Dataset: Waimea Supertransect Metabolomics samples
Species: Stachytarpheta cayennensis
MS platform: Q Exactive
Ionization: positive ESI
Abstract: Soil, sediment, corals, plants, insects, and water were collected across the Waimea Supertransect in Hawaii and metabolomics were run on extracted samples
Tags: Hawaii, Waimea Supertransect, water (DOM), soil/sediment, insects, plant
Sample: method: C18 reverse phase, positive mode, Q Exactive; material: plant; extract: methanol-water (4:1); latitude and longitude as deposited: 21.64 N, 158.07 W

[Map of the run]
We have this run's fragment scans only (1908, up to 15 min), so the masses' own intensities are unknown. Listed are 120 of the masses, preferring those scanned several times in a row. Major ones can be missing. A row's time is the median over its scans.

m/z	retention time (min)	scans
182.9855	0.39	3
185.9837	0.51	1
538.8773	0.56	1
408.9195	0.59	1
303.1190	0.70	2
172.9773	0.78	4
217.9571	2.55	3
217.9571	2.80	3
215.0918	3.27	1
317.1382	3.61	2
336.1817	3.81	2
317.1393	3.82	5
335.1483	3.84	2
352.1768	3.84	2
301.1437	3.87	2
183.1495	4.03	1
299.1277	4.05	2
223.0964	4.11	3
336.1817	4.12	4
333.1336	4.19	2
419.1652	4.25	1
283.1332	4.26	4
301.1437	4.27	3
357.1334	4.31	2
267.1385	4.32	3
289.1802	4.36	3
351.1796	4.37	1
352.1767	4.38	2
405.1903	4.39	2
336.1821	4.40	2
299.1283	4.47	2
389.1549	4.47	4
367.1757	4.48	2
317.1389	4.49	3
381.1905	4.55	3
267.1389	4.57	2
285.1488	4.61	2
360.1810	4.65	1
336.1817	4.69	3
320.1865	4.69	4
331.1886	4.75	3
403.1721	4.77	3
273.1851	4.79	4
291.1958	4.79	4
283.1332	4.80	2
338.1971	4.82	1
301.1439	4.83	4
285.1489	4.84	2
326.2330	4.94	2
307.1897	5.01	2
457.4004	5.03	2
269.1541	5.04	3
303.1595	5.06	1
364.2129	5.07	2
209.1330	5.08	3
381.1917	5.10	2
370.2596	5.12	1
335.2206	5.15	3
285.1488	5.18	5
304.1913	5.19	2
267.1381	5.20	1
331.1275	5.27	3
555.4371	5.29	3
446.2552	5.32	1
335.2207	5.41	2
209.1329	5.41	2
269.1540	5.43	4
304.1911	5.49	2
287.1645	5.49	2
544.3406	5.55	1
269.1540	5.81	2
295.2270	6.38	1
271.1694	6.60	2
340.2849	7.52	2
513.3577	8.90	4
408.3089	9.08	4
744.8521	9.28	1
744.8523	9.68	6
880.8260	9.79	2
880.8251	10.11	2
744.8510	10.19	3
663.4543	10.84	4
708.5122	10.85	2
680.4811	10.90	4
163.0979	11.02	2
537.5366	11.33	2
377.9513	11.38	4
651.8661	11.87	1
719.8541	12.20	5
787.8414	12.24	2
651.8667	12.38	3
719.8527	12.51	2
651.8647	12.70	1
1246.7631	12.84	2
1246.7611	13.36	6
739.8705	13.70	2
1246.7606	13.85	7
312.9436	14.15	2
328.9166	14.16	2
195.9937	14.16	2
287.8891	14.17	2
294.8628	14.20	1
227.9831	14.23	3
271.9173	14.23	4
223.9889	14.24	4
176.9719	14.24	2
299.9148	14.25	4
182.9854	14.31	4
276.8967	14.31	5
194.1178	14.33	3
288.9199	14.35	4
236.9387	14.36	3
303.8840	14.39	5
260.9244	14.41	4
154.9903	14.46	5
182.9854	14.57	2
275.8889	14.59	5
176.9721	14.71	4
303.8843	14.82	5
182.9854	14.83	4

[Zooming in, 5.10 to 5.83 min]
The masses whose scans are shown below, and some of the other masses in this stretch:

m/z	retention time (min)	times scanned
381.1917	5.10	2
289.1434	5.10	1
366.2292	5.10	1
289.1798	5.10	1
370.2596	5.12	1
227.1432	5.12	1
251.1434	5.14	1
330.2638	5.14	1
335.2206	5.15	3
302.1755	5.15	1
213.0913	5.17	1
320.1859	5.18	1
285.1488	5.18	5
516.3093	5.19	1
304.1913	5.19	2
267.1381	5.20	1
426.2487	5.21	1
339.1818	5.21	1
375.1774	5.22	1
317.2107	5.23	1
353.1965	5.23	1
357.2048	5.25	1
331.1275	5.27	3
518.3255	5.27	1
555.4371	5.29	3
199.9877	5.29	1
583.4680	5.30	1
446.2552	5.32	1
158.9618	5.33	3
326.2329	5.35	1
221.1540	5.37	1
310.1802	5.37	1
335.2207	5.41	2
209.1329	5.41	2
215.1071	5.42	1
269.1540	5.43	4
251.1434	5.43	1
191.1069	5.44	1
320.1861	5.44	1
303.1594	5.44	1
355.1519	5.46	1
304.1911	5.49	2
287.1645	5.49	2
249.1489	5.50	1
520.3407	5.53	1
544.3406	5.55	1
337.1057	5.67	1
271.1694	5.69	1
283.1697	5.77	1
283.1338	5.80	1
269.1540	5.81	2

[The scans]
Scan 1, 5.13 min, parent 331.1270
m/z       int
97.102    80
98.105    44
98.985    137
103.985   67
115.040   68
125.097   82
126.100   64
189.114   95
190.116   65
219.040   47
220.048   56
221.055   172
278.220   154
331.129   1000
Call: By mass alone: 125.097 C8H13O+, 115.040 C5H7O3+, 97.102 C7H13+. Formula: undetermined. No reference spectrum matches.

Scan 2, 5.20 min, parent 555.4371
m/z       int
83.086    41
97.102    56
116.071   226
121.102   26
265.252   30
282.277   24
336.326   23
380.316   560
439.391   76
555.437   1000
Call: Ion formula C31H59N2O6+; adduct and structure open. Estimated probability 0.93. Likely class: Carboxylic acids and derivatives.
Assigned peaks:
- 555.437: C31H59N2O6+ (precursor)
- 439.391: C26H51N2O3+ loss of C5H8O3
- 380.316: C23H42NO3+ loss of C8H17NO3
- 336.326: C22H42NO+
- 265.252: C18H33O+
- 121.102: C9H13+
- 116.071: C5H10NO2+
- 97.102: C7H13+
- 83.086: C6H11+

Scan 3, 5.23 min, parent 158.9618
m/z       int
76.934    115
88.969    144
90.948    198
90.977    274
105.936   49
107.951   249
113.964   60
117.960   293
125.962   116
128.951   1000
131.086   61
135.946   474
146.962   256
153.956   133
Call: Likely salt cluster ion. Estimated probability 0.80.

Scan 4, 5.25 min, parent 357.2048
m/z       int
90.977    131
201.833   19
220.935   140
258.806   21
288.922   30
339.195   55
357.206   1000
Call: Ion formula probably C20H30NaO4+.

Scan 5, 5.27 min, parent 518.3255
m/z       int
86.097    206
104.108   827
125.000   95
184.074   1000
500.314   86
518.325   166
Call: Lipid: LPC 18:3 (C26H48NO7P, [M+H]+).
Assigned peaks:
- 518.325: C26H49NO7P+ (precursor)
- 500.314: C26H47NO6P+ loss of H2O
- 184.074: C5H15NO4P+
- 125.000: C2H6O4P+
- 104.108: C5H14NO+
- 86.097: C5H12N+

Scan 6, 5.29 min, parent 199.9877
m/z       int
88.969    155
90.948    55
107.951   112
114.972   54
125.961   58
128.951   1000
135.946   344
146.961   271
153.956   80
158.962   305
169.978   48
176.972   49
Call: Likely inorganic or metal-containing ion. Estimated probability 0.80.

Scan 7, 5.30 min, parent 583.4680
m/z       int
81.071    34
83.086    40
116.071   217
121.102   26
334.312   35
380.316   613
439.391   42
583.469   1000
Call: Ranked ion formulas (unconfirmed): C33H63N2O6+ 0.62. Assuming C33H63N2O6+: assigned ions: 439.391 C26H51N2O3+, 380.316 C23H42NO3+, 334.312 C22H40NO+, 121.102 C9H13+, 116.071 C5H10NO2+, 83.086 C6H11+, 81.071 C6H9+. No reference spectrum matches.

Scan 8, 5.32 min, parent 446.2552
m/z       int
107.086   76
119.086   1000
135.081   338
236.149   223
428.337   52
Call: Ion formula C25H36NO6+; adduct and structure open. Estimated probability 1.00.
Assigned peaks:
- 236.149: C10H22NO5+
- 135.081: C9H11O+
- 119.086: C9H11+
- 107.086: C8H11+

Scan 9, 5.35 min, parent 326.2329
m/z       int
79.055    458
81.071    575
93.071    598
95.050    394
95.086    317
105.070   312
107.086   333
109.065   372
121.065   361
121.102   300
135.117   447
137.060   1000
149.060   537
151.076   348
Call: Ion formula C18H32NO4+; adduct and structure open. Estimated probability 0.99.
Assigned peaks:
- 151.076: C9H11O2+ loss of C9H21NO2
- 149.060: C9H9O2+
- 137.060: C8H9O2+ loss of C10H23NO2
- 135.117: C10H15+ loss of C8H17NO4
- 121.102: C9H13+
- 121.065: C8H9O+
- 109.065: C7H9O+
- 107.086: C8H11+
- 105.070: C8H9+
- 95.086: C7H11+
- 95.050: C6H7O+
- 93.071: C7H9+
- 81.071: C6H9+
- 79.055: C6H7+

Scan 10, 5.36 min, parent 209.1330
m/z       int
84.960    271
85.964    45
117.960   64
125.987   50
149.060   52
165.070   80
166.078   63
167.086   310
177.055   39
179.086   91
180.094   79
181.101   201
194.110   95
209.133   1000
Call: Ion formula probably C16H17+. Estimated probability 0.70.
Assigned peaks:
- 209.133: C16H17+ (precursor)
- 194.110: C15H14+•
- 181.101: C14H13+ loss of C2H4
- 180.094: C14H12+•
- 179.086: C14H11+ loss of C2H6
- 167.086: C13H11+ loss of C3H6
- 166.078: C13H10+•
- 165.070: C13H9+ loss of C3H8

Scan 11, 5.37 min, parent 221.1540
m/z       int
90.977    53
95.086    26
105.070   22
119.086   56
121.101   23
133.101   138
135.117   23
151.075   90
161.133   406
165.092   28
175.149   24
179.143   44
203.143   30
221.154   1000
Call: Ion formula C14H21O2+; adduct and structure open. Estimated probability 1.00.
Assigned peaks:
- 221.154: C14H21O2+ (precursor)
- 203.143: C14H19O+ loss of H2O
- 179.143: C12H19O+ loss of C2H2O
- 175.149: C13H19+ loss of CH2O2
- 165.092: C10H13O2+ loss of C4H8
- 161.133: C12H17+ loss of C2H4O2
- 151.075: C9H11O2+ loss of C5H10
- 135.117: C10H15+ loss of C4H6O2
- 133.101: C10H13+ loss of C4H8O2
- 121.101: C9H13+ loss of C5H8O2
- 119.086: C9H11+ loss of C5H10O2
- 105.070: C8H9+ loss of C6H12O2
- 95.086: C7H11+ loss of C7H10O2

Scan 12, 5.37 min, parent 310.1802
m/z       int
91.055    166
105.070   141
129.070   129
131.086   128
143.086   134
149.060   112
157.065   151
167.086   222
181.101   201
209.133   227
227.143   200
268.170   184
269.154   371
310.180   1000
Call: Ion formula probably C20H24NO2+. Estimated probability 0.53.
Assigned peaks:
- 310.180: C20H24NO2+ (precursor)
- 269.154: C18H21O2+ loss of C2H3N
- 268.170: C18H22NO+ loss of C2H2O
- 227.143: C16H19O+ loss of C4H5NO
- 209.133: C16H17+ loss of C4H7NO2
- 181.101: C14H13+ loss of C6H11NO2
- 167.086: C13H11+ loss of C7H13NO2
- 157.065: C11H9O+ loss of C9H15NO
- 149.060: C9H9O2+ loss of C11H15N
- 143.086: C11H11+ loss of C9H13NO2
- 131.086: C10H11+ loss of C10H13NO2
- 129.070: C10H9+ loss of C10H15NO2
- 105.070: C8H9+
- 91.055: C7H7+

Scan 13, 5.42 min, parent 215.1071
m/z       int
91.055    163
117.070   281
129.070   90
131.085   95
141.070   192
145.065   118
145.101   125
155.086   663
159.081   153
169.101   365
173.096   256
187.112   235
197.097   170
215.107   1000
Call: Ion formula C14H15O2+; adduct and structure open. Estimated probability 1.00.
Assigned peaks:
- 215.107: C14H15O2+ (precursor)
- 197.097: C14H13O+ loss of H2O
- 187.112: C13H15O+ loss of CO
- 173.096: C12H13O+ loss of C2H2O
- 169.101: C13H13+ loss of CH2O2
- 159.081: C11H11O+ loss of C3H4O
- 155.086: C12H11+ loss of C2H4O2
- 145.101: C11H13+ loss of C3H2O2
- 145.065: C10H9O+ loss of C4H6O
- 141.070: C11H9+ loss of C3H6O2
- 131.085: C10H11+ loss of C4H4O2
- 129.070: C10H9+ loss of C4H6O2
- 117.070: C9H9+ loss of C5H6O2
- 91.055: C7H7+ loss of C7H8O2

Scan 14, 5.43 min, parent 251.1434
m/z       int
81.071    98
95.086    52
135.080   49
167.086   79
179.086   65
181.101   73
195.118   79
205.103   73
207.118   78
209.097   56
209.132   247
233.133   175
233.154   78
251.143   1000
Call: Ion formula C18H19O+; adduct and structure open. Estimated probability 0.98.
Assigned peaks:
- 251.143: C18H19O+ (precursor)
- 233.133: C18H17+ loss of H2O
- 209.132: C16H17+ loss of C2H2O
- 209.097: C15H13O+ loss of C3H6
- 207.118: C16H15+ loss of C2H4O
- 205.103: C16H13+ loss of C2H6O
- 195.118: C15H15+ loss of C3H4O
- 181.101: C14H13+ loss of C4H6O
- 179.086: C14H11+ loss of C4H8O
- 167.086: C13H11+ loss of C5H8O
- 135.080: C9H11O+ loss of C9H8
- 95.086: C7H11+ loss of C11H8O
- 81.071: C6H9+ loss of C12H10O

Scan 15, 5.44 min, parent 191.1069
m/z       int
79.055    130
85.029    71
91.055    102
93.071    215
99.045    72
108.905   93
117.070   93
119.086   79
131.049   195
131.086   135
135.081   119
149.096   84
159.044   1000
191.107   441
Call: Ion formula C12H15O2+; adduct and structure open.

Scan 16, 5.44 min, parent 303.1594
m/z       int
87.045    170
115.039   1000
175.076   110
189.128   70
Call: Ion formula C18H23O4+; adduct and structure open. Estimated probability 0.99.
Assigned peaks:
- 189.128: C13H17O+ loss of C5H6O3
- 175.076: C11H11O2+ loss of C7H12O2
- 115.039: C5H7O3+ loss of C13H16O
- 87.045: C4H7O2+

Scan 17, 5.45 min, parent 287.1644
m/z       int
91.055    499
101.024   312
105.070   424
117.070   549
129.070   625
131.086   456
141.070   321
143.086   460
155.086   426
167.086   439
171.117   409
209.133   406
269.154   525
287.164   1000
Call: Ion formula C18H23O3+; adduct and structure open. Estimated probability 1.00.
Assigned peaks:
- 287.164: C18H23O3+ (precursor)
- 269.154: C18H21O2+ loss of H2O
- 209.133: C16H17+ loss of C2H6O3
- 171.117: C13H15+ loss of C5H8O3
- 167.086: C13H11+ loss of C5H12O3
- 155.086: C12H11+ loss of C6H12O3
- 143.086: C11H11+ loss of C7H12O3
- 141.070: C11H9+ loss of C7H14O3
- 131.086: C10H11+ loss of C8H12O3
- 129.070: C10H9+ loss of C8H14O3
- 117.070: C9H9+ loss of C9H14O3
- 105.070: C8H9+ loss of C10H14O3
- 101.024: C4H5O3+ loss of C14H18
- 91.055: C7H7+ loss of C11H16O3

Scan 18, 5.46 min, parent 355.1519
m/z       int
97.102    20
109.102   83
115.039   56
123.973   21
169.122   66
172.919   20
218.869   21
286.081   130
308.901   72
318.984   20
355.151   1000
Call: Ion formula probably C19H24NaO5+. Estimated probability 0.51.
Assigned peaks:
- 355.151: C19H24NaO5+ (precursor)
- 286.081: C14H15NaO5+•
- 169.122: C10H17O2+ loss of C9H7NaO3
- 115.039: C5H7O3+
- 109.102: C8H13+
- 97.102: C7H13+

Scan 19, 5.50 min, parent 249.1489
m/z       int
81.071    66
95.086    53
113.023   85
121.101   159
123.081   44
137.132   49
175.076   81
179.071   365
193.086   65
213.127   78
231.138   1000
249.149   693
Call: C15H21O3+; most likely C15H20O3 as [M+H]+. No structure assigned. Estimated probability 0.77.
Assigned peaks:
- 249.149: C15H21O3+ (precursor)
- 231.138: C15H19O2+ loss of H2O
- 193.086: C11H13O3+ loss of C4H8
- 179.071: C10H11O3+ loss of C5H10
- 175.076: C11H11O2+ loss of C4H10O
- 137.132: C10H17+ loss of C5H4O3
- 123.081: C8H11O+ loss of C7H10O2
- 121.101: C9H13+ loss of C6H8O3
- 113.023: C5H5O3+ loss of C10H16
- 95.086: C7H11+ loss of C8H10O3
- 81.071: C6H9+ loss of C9H12O3

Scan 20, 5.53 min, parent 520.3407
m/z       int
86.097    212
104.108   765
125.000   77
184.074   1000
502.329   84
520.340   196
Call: lysophosphatidylcholine; LPC 18:2; C26H50NO7P; [M+H]+.
Assigned peaks:
- 520.340: C26H51NO7P+ (precursor)
- 502.329: C26H49NO6P+ loss of H2O
- 184.074: C5H15NO4P+
- 125.000: C2H6O4P+
- 104.108: C5H14NO+
- 86.097: C5H12N+

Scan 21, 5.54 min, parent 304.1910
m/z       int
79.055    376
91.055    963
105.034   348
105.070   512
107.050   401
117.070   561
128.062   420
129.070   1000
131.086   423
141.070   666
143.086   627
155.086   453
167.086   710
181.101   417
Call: C18H26NO3+; most likely C18H22O3 as [M+NH4]+. No structure assigned. Estimated probability 0.97.
Assigned peaks:
- 167.086: C13H11+
- 155.086: C12H11+ loss of C6H15NO3
- 143.086: C11H11+ loss of C7H15NO3
- 141.070: C11H9+ loss of C7H17NO3
- 131.086: C10H11+ loss of C8H15NO3
- 129.070: C10H9+ loss of C8H17NO3
- 128.062: C10H8+•
- 117.070: C9H9+ loss of C9H17NO3
- 107.050: C7H7O+ loss of C11H19NO2
- 105.070: C8H9+ loss of C10H17NO3
- 105.034: C7H5O+ loss of C11H21NO2
- 91.055: C7H7+
- 79.055: C6H7+

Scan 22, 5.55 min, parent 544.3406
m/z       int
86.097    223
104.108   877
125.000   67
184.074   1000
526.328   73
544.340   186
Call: Fragments are those of a lysophosphatidylcholine. Mass fits LPC 20:4, C28H50NO7P, as [M+H]+.
Assigned peaks:
- 544.340: C28H51NO7P+ (precursor)
- 184.074: C5H15NO4P+
- 125.000: C2H6O4P+
- 104.108: C5H14NO+
- 86.097: C5H12N+

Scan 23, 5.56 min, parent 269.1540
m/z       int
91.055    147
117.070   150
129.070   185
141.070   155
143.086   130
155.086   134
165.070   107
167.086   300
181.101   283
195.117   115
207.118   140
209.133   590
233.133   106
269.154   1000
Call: Ion formula C18H21O2+; adduct and structure open. Estimated probability 1.00.
Assigned peaks:
- 269.154: C18H21O2+ (precursor)
- 233.133: C18H17+ loss of 2 H2O
- 209.133: C16H17+ loss of C2H4O2
- 207.118: C16H15+ loss of C2H6O2
- 195.117: C15H15+ loss of C3H6O2
- 181.101: C14H13+ loss of C4H8O2
- 167.086: C13H11+ loss of C5H10O2
- 165.070: C13H9+ loss of C5H12O2
- 155.086: C12H11+ loss of C6H10O2
- 143.086: C11H11+ loss of C7H10O2
- 141.070: C11H9+ loss of C7H12O2
- 129.070: C10H9+ loss of C8H12O2
- 117.070: C9H9+ loss of C9H12O2
- 91.055: C7H7+ loss of C11H14O2

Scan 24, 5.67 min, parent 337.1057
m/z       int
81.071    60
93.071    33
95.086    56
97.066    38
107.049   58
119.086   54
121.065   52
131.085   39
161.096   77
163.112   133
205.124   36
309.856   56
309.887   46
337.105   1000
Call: By mass alone: 131.085 C10H11+, 121.065 C8H9O+, 119.086 C9H11+, 97.066 C6H9O+, 95.086 C7H11+, 93.071 C7H9+, 81.071 C6H9+. Ranked ion formulas (unconfirmed): C20H17O5+ 0.19. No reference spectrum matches.

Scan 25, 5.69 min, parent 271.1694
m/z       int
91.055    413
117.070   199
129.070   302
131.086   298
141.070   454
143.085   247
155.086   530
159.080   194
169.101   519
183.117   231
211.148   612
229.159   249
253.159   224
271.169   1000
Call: Ion formula C18H23O2+; adduct and structure open. Estimated probability 1.00.
Assigned peaks:
- 271.169: C18H23O2+ (precursor)
- 253.159: C18H21O+ loss of H2O
- 229.159: C16H21O+ loss of C2H2O
- 211.148: C16H19+ loss of C2H4O2
- 183.117: C14H15+ loss of C4H8O2
- 169.101: C13H13+ loss of C5H10O2
- 159.080: C11H11O+ loss of C7H12O
- 155.086: C12H11+ loss of C6H12O2
- 143.085: C11H11+ loss of C7H12O2
- 141.070: C11H9+ loss of C7H14O2
- 131.086: C10H11+ loss of C8H12O2
- 129.070: C10H9+ loss of C8H14O2
- 117.070: C9H9+ loss of C9H14O2
- 91.055: C7H7+ loss of C11H16O2

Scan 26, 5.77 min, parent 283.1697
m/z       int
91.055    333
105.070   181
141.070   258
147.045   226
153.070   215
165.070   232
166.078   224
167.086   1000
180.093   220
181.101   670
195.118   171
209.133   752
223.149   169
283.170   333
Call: Ion formula C19H23O2+; adduct and structure open. Estimated probability 1.00.
Assigned peaks:
- 283.170: C19H23O2+ (precursor)
- 223.149: C17H19+ loss of C2H4O2
- 209.133: C16H17+ loss of C3H6O2
- 195.118: C15H15+ loss of C4H8O2
- 181.101: C14H13+ loss of C5H10O2
- 180.093: C14H12+•
- 167.086: C13H11+ loss of C6H12O2
- 166.078: C13H10+•
- 165.070: C13H9+ loss of C6H14O2
- 153.070: C12H9+ loss of C7H14O2
- 147.045: C9H7O2+ loss of C10H16
- 141.070: C11H9+ loss of C8H14O2
- 105.070: C8H9+ loss of C11H14O2
- 91.055: C7H7+ loss of C12H16O2

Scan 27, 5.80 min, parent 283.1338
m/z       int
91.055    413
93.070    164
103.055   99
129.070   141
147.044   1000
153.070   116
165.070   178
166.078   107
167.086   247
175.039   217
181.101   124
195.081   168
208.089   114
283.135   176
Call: Ion formula C18H19O3+; adduct and structure open. Estimated probability 0.98.
Assigned peaks:
- 283.135: C18H19O3+ (precursor)
- 208.089: C15H12O+•
- 195.081: C14H11O+ loss of C4H8O2
- 181.101: C14H13+ loss of C4H6O3
- 175.039: C10H7O3+ loss of C8H12
- 167.086: C13H11+ loss of C5H8O3
- 166.078: C13H10+•
- 165.070: C13H9+ loss of C5H10O3
- 153.070: C12H9+ loss of C6H10O3
- 147.044: C9H7O2+ loss of C9H12O
- 129.070: C10H9+ loss of C8H10O3
- 103.055: C8H7+ loss of C10H12O3
- 93.070: C7H9+ loss of C11H10O3
- 91.055: C7H7+ loss of C11H12O3

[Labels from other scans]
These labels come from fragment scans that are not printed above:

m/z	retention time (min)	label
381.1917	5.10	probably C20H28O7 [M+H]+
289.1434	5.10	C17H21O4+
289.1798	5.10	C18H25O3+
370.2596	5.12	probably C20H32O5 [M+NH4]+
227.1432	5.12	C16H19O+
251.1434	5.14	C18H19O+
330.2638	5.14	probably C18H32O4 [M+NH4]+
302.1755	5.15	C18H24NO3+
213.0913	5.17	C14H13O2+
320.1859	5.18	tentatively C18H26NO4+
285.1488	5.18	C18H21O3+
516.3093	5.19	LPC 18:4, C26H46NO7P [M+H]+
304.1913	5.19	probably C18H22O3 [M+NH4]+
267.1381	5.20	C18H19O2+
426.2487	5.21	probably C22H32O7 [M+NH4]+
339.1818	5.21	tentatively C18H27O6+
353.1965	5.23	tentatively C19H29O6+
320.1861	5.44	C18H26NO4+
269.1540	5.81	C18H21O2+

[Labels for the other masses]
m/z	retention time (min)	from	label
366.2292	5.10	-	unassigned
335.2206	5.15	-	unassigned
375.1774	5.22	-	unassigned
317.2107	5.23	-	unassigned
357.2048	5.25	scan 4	tentatively C20H30NaO4+
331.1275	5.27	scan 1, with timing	probably [M+2Na-H]+ of the molecule that gives 304.1913 (C18H22O3)
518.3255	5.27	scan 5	LPC 18:3, C26H48NO7P [M+H]+
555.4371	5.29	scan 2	C31H59N2O6+
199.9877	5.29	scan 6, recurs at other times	probably an inorganic or metal-containing ion (perhaps background, or a peak's tail)
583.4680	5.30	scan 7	unassigned
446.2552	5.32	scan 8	C25H36NO6+
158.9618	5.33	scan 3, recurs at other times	probably a salt cluster ion (perhaps background, or a peak's tail)
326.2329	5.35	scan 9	C18H32NO4+
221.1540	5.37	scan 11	C14H21O2+
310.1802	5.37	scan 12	tentatively C20H24NO2+
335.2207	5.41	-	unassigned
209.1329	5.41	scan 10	tentatively C16H17+
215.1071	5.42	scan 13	C14H15O2+
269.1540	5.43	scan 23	C18H21O2+
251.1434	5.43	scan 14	C18H19O+
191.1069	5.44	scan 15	probably C12H15O2+
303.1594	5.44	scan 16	C18H23O4+
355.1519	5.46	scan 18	tentatively C19H24NaO5+
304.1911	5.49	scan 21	probably C18H22O3 [M+NH4]+
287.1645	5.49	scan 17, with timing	probably [M+H]+ of the molecule that gives 304.1911 (C18H22O3)
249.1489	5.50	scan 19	probably C15H20O3 [M+H]+
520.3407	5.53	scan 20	LPC 18:2, C26H50NO7P [M+H]+
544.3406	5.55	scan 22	LPC 20:4, C28H50NO7P [M+H]+
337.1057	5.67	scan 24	unassigned
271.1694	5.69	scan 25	C18H23O2+
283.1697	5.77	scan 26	C19H23O2+
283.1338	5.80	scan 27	C18H19O3+

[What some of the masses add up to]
- At 5.19 min, 2 masses probably come from one molecule, C18H22O3: 304.1913 [M+NH4]+ and 331.1275 [M+2Na-H]+.
- At 5.49 min, 2 masses probably come from one molecule, C18H22O3: 304.1911 [M+NH4]+ and 287.1645 [M+H]+.